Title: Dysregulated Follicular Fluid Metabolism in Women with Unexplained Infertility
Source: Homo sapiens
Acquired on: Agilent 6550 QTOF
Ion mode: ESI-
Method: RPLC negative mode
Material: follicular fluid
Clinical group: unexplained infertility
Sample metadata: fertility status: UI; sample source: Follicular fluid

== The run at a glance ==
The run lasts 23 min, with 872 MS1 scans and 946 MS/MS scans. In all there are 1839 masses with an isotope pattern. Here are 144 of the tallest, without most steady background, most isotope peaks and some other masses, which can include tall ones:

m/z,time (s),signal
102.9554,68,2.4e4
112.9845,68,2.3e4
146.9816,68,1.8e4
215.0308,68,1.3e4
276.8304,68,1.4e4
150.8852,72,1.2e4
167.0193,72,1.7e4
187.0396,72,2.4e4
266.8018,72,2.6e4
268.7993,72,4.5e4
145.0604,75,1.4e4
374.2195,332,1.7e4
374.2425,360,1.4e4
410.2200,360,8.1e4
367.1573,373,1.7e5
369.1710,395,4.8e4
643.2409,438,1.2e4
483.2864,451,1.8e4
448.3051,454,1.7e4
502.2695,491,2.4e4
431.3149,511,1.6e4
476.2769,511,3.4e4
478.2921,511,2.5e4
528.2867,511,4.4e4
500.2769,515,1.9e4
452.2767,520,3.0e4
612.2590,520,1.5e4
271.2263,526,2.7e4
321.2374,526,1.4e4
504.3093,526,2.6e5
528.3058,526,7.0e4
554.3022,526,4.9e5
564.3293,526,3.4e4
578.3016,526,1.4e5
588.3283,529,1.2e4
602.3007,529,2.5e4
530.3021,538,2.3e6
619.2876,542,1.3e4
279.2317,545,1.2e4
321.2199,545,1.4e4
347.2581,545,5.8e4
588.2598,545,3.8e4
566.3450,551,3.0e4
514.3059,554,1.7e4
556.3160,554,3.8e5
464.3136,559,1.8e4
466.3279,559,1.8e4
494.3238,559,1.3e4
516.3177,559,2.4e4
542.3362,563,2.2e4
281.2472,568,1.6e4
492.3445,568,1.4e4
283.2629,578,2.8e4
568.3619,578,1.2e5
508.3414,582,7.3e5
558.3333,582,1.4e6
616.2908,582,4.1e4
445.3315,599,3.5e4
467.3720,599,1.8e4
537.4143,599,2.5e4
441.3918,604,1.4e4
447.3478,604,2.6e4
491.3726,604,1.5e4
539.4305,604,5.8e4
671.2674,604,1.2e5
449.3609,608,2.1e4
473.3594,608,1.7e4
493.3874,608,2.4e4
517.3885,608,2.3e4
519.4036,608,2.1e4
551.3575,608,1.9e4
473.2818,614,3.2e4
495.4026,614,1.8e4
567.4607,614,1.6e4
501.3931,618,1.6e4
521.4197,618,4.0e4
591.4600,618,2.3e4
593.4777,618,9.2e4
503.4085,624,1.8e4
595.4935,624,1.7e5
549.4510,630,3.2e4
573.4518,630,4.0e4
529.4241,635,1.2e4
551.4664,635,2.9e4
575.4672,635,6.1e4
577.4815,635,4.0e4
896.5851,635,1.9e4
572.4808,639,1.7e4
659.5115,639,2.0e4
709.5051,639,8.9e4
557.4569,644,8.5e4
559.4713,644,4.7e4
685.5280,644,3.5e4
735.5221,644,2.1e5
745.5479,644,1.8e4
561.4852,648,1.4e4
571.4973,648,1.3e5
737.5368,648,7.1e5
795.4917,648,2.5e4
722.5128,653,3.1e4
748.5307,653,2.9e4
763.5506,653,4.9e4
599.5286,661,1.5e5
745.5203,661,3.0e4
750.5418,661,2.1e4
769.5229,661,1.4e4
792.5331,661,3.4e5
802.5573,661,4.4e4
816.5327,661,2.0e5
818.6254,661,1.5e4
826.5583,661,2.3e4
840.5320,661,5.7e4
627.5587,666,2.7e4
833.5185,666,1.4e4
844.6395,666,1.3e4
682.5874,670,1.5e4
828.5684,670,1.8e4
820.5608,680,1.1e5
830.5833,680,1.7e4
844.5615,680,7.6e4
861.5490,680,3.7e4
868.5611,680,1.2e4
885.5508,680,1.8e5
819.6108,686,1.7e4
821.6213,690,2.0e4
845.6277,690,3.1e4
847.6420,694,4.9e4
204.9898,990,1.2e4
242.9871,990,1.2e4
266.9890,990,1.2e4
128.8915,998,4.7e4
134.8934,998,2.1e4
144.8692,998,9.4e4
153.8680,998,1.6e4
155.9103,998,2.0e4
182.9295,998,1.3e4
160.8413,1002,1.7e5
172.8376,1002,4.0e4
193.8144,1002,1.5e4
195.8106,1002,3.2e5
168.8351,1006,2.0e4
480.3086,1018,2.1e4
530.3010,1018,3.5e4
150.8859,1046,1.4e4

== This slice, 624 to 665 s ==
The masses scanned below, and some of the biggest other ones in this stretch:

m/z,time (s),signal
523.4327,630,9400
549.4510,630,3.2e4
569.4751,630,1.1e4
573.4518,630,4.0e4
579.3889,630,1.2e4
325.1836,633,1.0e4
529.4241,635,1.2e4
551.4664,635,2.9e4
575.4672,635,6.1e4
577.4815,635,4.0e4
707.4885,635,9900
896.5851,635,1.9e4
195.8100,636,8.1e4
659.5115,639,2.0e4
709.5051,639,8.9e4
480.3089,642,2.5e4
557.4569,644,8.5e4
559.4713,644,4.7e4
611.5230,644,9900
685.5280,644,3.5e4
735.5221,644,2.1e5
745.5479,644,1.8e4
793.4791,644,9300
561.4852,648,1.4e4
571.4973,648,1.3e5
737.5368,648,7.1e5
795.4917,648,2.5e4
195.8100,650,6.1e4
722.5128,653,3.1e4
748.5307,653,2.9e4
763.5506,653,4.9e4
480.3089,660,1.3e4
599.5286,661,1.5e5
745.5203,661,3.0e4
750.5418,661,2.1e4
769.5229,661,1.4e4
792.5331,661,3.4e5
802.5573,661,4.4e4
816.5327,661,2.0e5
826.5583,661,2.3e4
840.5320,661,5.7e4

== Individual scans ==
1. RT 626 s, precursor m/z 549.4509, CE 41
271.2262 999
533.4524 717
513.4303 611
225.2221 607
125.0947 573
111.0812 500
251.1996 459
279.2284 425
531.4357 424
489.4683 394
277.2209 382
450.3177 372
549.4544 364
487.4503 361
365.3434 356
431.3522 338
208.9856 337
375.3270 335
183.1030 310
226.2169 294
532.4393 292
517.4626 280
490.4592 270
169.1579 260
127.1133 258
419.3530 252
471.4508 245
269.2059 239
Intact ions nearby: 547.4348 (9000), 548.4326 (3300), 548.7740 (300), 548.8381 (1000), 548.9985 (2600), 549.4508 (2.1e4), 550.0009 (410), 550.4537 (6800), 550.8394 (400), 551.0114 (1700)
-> Ion formula probably C34H61O5-. This scan alone may not settle the call.

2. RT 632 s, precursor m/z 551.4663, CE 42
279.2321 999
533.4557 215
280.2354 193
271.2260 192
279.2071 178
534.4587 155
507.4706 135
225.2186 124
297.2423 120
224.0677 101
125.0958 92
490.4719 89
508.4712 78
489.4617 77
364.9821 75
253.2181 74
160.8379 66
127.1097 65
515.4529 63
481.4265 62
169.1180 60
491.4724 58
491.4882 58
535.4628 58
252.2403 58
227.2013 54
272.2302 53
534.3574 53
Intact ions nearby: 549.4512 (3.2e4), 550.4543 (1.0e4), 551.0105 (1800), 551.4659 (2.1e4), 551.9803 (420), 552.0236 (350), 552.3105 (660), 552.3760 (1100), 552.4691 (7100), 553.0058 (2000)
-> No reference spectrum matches. Tentative formulas, best first: C34H63O5-, score 0.83. The first would be C34H64O5 as [M-H]-. Assuming C34H63O5-: assigned ions: 533.4557 C34H61O4-, 489.4617 C33H61O2-, 297.2423 C18H33O3-, 279.2321 C18H31O2-, 271.2260 C16H31O3-, 125.0958 C8H13O-. Neutral losses: H2O to 533.4557.

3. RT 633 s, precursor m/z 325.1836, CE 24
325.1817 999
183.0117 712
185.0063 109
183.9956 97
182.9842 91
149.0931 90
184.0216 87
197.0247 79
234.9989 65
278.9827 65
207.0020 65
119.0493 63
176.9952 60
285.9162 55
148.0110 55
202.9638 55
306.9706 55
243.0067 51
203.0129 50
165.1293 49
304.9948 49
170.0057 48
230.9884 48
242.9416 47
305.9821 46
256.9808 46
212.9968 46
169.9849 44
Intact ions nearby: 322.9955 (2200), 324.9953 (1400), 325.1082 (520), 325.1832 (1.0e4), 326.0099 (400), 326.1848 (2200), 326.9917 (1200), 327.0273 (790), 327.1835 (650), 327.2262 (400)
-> Ion formula probably C18H29O3S-. This spectrum alone may not be enough to confirm it. Estimated probability 0.67.
Assigned peaks:
  m/z 325.1817 C18H29O3S- (precursor)
  m/z 183.0117 C8H7O3S- loss of C10H22
  m/z 119.0493 C8H7O-
Candidates for C18H30O3S [M-H]-, with the chance of each:
  4-dodecan-3-ylbenzenesulfonic acid, CCCCCCCCCC(CC)c1ccc(S(=O)(=O)O)cc1 0.12
  2-dodecylbenzenesulfonic acid, CCCCCCCCCCCCc1ccccc1S(=O)(=O)O 0.05
  4-dodecan-6-ylbenzenesulfonic acid, CCCCCCC(CCCCC)c1ccc(S(=O)(=O)O)cc1 0.05
  4-dodecan-5-ylbenzenesulfonic acid, CCCCCCCC(CCCC)c1ccc(S(=O)(=O)O)cc1 0.04
  Dodecylbenzenesulfonic acid, CCCCCCCCCCCCc1ccc(S(=O)(=O)O)cc1 0.04
  other 0.70

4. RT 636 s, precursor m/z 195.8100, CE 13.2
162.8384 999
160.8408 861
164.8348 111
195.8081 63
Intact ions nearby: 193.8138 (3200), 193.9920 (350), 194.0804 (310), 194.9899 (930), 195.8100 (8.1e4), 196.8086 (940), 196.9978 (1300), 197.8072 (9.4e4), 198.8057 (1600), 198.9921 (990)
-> Reads as inorganic or metal-containing ion. Estimated probability 0.80.

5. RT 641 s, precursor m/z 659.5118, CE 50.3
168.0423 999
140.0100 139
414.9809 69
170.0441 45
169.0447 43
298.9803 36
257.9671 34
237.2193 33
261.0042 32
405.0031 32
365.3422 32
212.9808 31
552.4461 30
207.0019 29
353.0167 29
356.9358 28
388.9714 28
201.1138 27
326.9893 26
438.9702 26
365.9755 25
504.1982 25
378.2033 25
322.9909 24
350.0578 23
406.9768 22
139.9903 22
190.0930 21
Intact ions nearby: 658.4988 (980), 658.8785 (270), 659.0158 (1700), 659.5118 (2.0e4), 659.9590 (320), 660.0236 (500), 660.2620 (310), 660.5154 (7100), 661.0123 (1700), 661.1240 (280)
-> A weak lead: SM 31:1;O2, C36H73N2O6P, [M-H]-. This scan alone may not settle the call. Estimated probability 0.69.
Assigned peaks:
  m/z 168.0423 C4H11NO4P-
  m/z 140.0100 C2H7NO4P-

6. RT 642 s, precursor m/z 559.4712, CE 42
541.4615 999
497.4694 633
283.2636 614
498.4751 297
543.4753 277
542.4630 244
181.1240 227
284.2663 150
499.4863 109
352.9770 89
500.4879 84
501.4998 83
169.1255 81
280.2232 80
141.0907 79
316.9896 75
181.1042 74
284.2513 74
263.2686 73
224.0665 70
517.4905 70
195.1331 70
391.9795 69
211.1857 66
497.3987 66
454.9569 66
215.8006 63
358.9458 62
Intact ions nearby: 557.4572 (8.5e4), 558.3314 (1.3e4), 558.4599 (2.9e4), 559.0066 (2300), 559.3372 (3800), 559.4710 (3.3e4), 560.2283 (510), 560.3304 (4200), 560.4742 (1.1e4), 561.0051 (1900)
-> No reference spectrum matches. Tentative formulas, best first: C33H67O4S-, score 0.21. Neutral losses: H2O to 541.4615.

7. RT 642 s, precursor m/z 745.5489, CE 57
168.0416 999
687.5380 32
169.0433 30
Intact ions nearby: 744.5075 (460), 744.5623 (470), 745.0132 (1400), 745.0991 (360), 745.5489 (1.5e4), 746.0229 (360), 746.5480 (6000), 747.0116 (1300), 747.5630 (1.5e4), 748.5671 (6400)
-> A weak lead: SM 33:2;O2, C38H75N2O6P, [M+CH3COO]-. Another ion of the same compound would help confirm this. Estimated probability 0.60.
Assigned peaks:
  m/z 168.0416 C4H11NO4P-

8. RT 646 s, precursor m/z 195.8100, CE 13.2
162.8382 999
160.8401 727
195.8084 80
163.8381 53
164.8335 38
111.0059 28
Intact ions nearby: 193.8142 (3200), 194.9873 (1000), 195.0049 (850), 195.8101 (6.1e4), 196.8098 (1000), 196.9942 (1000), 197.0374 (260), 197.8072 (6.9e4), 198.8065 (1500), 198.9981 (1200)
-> Reads as inorganic or metal-containing ion. Estimated probability 0.80.

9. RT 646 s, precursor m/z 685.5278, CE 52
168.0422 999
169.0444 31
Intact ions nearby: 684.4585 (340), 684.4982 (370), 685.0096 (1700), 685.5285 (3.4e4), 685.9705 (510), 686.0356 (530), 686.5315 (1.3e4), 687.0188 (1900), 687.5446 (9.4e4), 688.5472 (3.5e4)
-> Appears at about the same time as scan 7, and together they fit one molecule, C38H75N2O6P, as [M+CH3COO]- there and [M-H]- here. Probably SM 33:2;O2, C38H75N2O6P, as [M-H]-. This scan alone may not settle the call. Estimated probability 0.73.
Assigned peaks:
  m/z 168.0422 C4H11NO4P-

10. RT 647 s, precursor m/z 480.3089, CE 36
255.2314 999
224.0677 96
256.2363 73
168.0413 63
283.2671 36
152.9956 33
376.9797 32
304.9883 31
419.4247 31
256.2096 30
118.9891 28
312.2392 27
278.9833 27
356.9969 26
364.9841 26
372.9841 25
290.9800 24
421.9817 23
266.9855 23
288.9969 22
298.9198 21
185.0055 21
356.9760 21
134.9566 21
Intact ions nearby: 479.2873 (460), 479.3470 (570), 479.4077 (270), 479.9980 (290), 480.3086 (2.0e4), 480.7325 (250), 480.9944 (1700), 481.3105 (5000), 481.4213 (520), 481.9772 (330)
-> C23H47NO7P-; most likely C23H48NO7P as [M-H]-. No structure assigned. This scan alone may not settle the call. Estimated probability 0.78.
Assigned peaks:
  m/z 255.2314 C16H31O2-
  m/z 224.0677 C7H15NO5P-
  m/z 168.0413 C4H11NO4P-
Candidates for C23H48NO7P [M-H]-, with the chance of each:
  CCCCCCCCCCCCCCCC(=O)OCC(O)COP(=O)(O)OCCN(C)C 0.18
  CCCCCCCCCCCCCCCC(=O)OC(COCC)COP(=O)(O)OCCN 0.04
  other 0.78

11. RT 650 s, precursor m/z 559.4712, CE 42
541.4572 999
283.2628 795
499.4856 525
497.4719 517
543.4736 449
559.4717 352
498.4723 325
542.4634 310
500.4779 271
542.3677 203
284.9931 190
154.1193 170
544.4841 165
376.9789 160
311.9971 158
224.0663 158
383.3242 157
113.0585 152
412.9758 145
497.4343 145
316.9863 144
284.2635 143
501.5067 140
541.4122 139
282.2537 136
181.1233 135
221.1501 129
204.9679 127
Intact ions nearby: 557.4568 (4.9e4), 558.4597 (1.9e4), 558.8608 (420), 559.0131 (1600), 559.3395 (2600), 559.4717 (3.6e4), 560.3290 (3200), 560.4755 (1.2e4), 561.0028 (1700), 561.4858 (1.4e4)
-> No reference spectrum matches. Tentative formulas, best first: C36H63O4-, score 0.70. The first would be C36H64O4 as [M-H]-. Assuming C36H63O4-: peaks explained: 541.4572 C36H61O3-, 497.4343 C34H57O2-, 283.2628 C18H35O2-.

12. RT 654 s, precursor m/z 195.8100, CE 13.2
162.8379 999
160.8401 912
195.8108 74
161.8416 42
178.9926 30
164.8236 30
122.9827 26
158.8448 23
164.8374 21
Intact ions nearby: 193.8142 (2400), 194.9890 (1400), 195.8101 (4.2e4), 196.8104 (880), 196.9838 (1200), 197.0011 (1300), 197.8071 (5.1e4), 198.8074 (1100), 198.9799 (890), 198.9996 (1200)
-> Reads as inorganic or metal-containing ion. Estimated probability 0.80.

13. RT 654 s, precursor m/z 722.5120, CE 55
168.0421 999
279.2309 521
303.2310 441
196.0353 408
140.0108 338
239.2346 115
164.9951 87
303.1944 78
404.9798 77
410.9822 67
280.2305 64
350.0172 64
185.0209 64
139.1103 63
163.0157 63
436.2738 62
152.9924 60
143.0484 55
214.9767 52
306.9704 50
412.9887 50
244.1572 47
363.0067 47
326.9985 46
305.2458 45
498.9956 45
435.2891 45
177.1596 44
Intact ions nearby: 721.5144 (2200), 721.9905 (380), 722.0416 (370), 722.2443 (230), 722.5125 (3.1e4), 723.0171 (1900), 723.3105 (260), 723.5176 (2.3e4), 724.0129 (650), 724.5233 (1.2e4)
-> Probably PE O-36:5, C41H74NO7P, as [M-H]-. This scan alone may not settle the call. Estimated probability 0.77.
Assigned peaks:
  m/z 305.2458 C20H33O2-
  m/z 303.2310 C20H31O2-
  m/z 303.1944 C19H27O3-
  m/z 279.2309 C18H31O2-
  m/z 196.0353 C5H11NO5P-
  m/z 185.0209 C4H10O6P-
  m/z 168.0421 C4H11NO4P-
  m/z 164.9951 C4H6O5P-
  m/z 163.0157 C5H8O4P-
  m/z 143.0484 C10H7O-
  m/z 140.0108 C2H7NO4P-

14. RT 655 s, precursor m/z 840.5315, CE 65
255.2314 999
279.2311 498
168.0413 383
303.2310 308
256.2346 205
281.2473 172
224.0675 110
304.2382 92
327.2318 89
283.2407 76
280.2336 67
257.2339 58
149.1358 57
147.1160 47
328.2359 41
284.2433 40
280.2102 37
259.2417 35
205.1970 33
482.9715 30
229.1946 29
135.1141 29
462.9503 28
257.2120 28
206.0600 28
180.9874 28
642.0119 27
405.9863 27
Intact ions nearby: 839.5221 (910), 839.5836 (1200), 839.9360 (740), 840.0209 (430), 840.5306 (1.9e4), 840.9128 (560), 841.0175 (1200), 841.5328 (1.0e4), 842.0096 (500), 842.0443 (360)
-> Ion formula probably C45H79NO11P-. Estimated probability 0.53.
Assigned peaks:
  m/z 327.2318 C22H31O2-
  m/z 303.2310 C20H31O2-
  m/z 283.2407 C21H31-
  m/z 281.2473 C18H33O2-
  m/z 279.2311 C18H31O2-
  m/z 255.2314 C16H31O2-
  m/z 224.0675 C7H15NO5P-
  m/z 168.0413 C4H11NO4P-
  m/z 147.1160 C11H15-

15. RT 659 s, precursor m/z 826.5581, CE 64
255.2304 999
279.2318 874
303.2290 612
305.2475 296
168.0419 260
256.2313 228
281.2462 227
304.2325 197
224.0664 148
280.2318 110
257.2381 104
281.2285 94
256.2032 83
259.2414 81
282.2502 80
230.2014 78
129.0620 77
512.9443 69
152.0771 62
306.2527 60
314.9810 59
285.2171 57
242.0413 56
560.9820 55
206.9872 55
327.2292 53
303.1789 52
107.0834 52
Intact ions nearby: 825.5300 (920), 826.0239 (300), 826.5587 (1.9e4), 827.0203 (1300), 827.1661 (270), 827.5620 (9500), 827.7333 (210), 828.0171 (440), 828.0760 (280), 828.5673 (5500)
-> Probably PC 36:4, C44H80NO8P, as [M+HCOO]-. Estimated probability 0.77.
Assigned peaks:
  m/z 305.2475 C20H33O2-
  m/z 303.2290 C20H31O2-
  m/z 303.1789 C15H27O6-
  m/z 281.2462 C18H33O2-
  m/z 279.2318 C18H31O2-
  m/z 259.2414 C19H31-
  m/z 255.2304 C16H31O2-
  m/z 242.0413 C6H13NO7P-
  m/z 224.0664 C7H15NO5P-
  m/z 168.0419 C4H11NO4P-

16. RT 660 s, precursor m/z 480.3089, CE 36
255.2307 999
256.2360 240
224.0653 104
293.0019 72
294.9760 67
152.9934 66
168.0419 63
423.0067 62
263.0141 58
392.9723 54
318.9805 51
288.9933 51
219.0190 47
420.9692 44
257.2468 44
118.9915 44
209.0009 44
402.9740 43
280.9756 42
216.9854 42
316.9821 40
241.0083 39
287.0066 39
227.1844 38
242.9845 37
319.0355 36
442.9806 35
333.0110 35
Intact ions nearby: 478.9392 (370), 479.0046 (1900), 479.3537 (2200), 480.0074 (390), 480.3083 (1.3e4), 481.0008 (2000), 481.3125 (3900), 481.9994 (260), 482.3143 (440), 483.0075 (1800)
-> Ion formula probably C30H42NO4-. Estimated probability 0.55.
Assigned peaks:
  m/z 257.2468 C16H33O2-
  m/z 255.2307 C16H31O2-

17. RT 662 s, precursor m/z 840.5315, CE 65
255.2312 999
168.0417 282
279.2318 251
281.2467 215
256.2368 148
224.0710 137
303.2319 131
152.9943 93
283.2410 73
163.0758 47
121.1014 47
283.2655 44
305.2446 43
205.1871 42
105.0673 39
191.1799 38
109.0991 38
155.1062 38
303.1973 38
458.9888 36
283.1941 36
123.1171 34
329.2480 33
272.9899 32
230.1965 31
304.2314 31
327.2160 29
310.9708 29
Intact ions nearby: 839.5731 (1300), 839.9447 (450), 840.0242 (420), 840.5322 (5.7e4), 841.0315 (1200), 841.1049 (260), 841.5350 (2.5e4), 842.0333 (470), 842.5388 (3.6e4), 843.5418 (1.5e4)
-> Ion formula probably C45H79NO11P-. Estimated probability 0.53.
Assigned peaks:
  m/z 305.2446 C20H33O2-
  m/z 303.2319 C20H31O2-
  m/z 283.2410 C21H31-
  m/z 281.2467 C18H33O2-
  m/z 279.2318 C18H31O2-
  m/z 255.2312 C16H31O2-
  m/z 224.0710 C14H10NO2-
  m/z 168.0417 C4H11NO4P-
  m/z 163.0758 C10H11O2-
  m/z 152.9943 C3H6O5P-
  m/z 121.1014 C9H13-

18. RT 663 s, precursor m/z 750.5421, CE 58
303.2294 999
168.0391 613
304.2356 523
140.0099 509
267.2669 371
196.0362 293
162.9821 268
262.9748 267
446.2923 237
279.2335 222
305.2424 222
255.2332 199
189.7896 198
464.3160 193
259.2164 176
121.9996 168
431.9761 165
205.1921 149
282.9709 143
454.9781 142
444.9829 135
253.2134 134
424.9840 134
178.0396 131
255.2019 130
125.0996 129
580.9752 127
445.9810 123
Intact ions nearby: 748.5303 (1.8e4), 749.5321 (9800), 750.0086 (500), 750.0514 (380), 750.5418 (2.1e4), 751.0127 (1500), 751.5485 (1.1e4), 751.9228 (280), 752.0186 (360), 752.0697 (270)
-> Ion formula probably C43H77NO7P-. This scan alone may not settle the call.

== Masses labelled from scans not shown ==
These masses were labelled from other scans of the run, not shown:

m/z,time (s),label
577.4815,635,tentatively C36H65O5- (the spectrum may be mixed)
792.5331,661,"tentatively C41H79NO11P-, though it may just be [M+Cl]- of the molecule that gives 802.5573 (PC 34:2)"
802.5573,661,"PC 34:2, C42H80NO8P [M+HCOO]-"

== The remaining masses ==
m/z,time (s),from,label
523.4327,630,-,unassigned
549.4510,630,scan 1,tentatively C34H61O5-
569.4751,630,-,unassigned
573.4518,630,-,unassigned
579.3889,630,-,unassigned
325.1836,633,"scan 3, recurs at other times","tentatively C18H29O3S- (perhaps background, or a peak's tail)"
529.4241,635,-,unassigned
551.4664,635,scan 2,unassigned
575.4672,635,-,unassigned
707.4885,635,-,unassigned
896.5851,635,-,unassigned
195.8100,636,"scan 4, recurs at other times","probably an inorganic or metal-containing ion (perhaps background, or a peak's tail)"
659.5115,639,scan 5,"tentatively SM 31:1;O2, C36H73N2O6P [M-H]-"
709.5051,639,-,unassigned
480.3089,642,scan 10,probably C23H48NO7P [M-H]-
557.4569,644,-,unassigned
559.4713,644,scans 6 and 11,unassigned
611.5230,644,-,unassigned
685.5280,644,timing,probably [M-H]- of the molecule that gives 745.5479 (tentatively SM 33:2;O2)
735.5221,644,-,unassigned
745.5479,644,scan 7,"tentatively SM 33:2;O2, C38H75N2O6P [M+CH3COO]-"
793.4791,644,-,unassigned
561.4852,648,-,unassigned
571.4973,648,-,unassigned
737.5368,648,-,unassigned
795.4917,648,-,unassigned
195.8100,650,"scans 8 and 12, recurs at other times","probably an inorganic or metal-containing ion (perhaps background, or a peak's tail)"
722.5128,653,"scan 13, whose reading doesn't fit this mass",unassigned
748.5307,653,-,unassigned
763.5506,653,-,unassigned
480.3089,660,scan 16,tentatively C30H42NO4-
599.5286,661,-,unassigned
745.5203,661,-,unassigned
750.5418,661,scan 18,tentatively C43H77NO7P-
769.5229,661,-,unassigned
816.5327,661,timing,probably [M+Cl]- of the molecule that gives 826.5583 (likely PC 36:4)
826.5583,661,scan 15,"likely PC 36:4, C44H80NO8P [M+HCOO]-"
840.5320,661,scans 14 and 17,tentatively C45H79NO11P-

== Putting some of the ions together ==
- At 644 s, 2 masses probably come from one molecule, tentatively SM 33:2;O2 (C38H75N2O6P): 745.5479 [M+CH3COO]- and 685.5280 [M-H]-.
- At 661 s, 2 masses probably come from one molecule, likely PC 36:4 (C44H80NO8P): 826.5583 [M+HCOO]- and 816.5327 [M+Cl]-.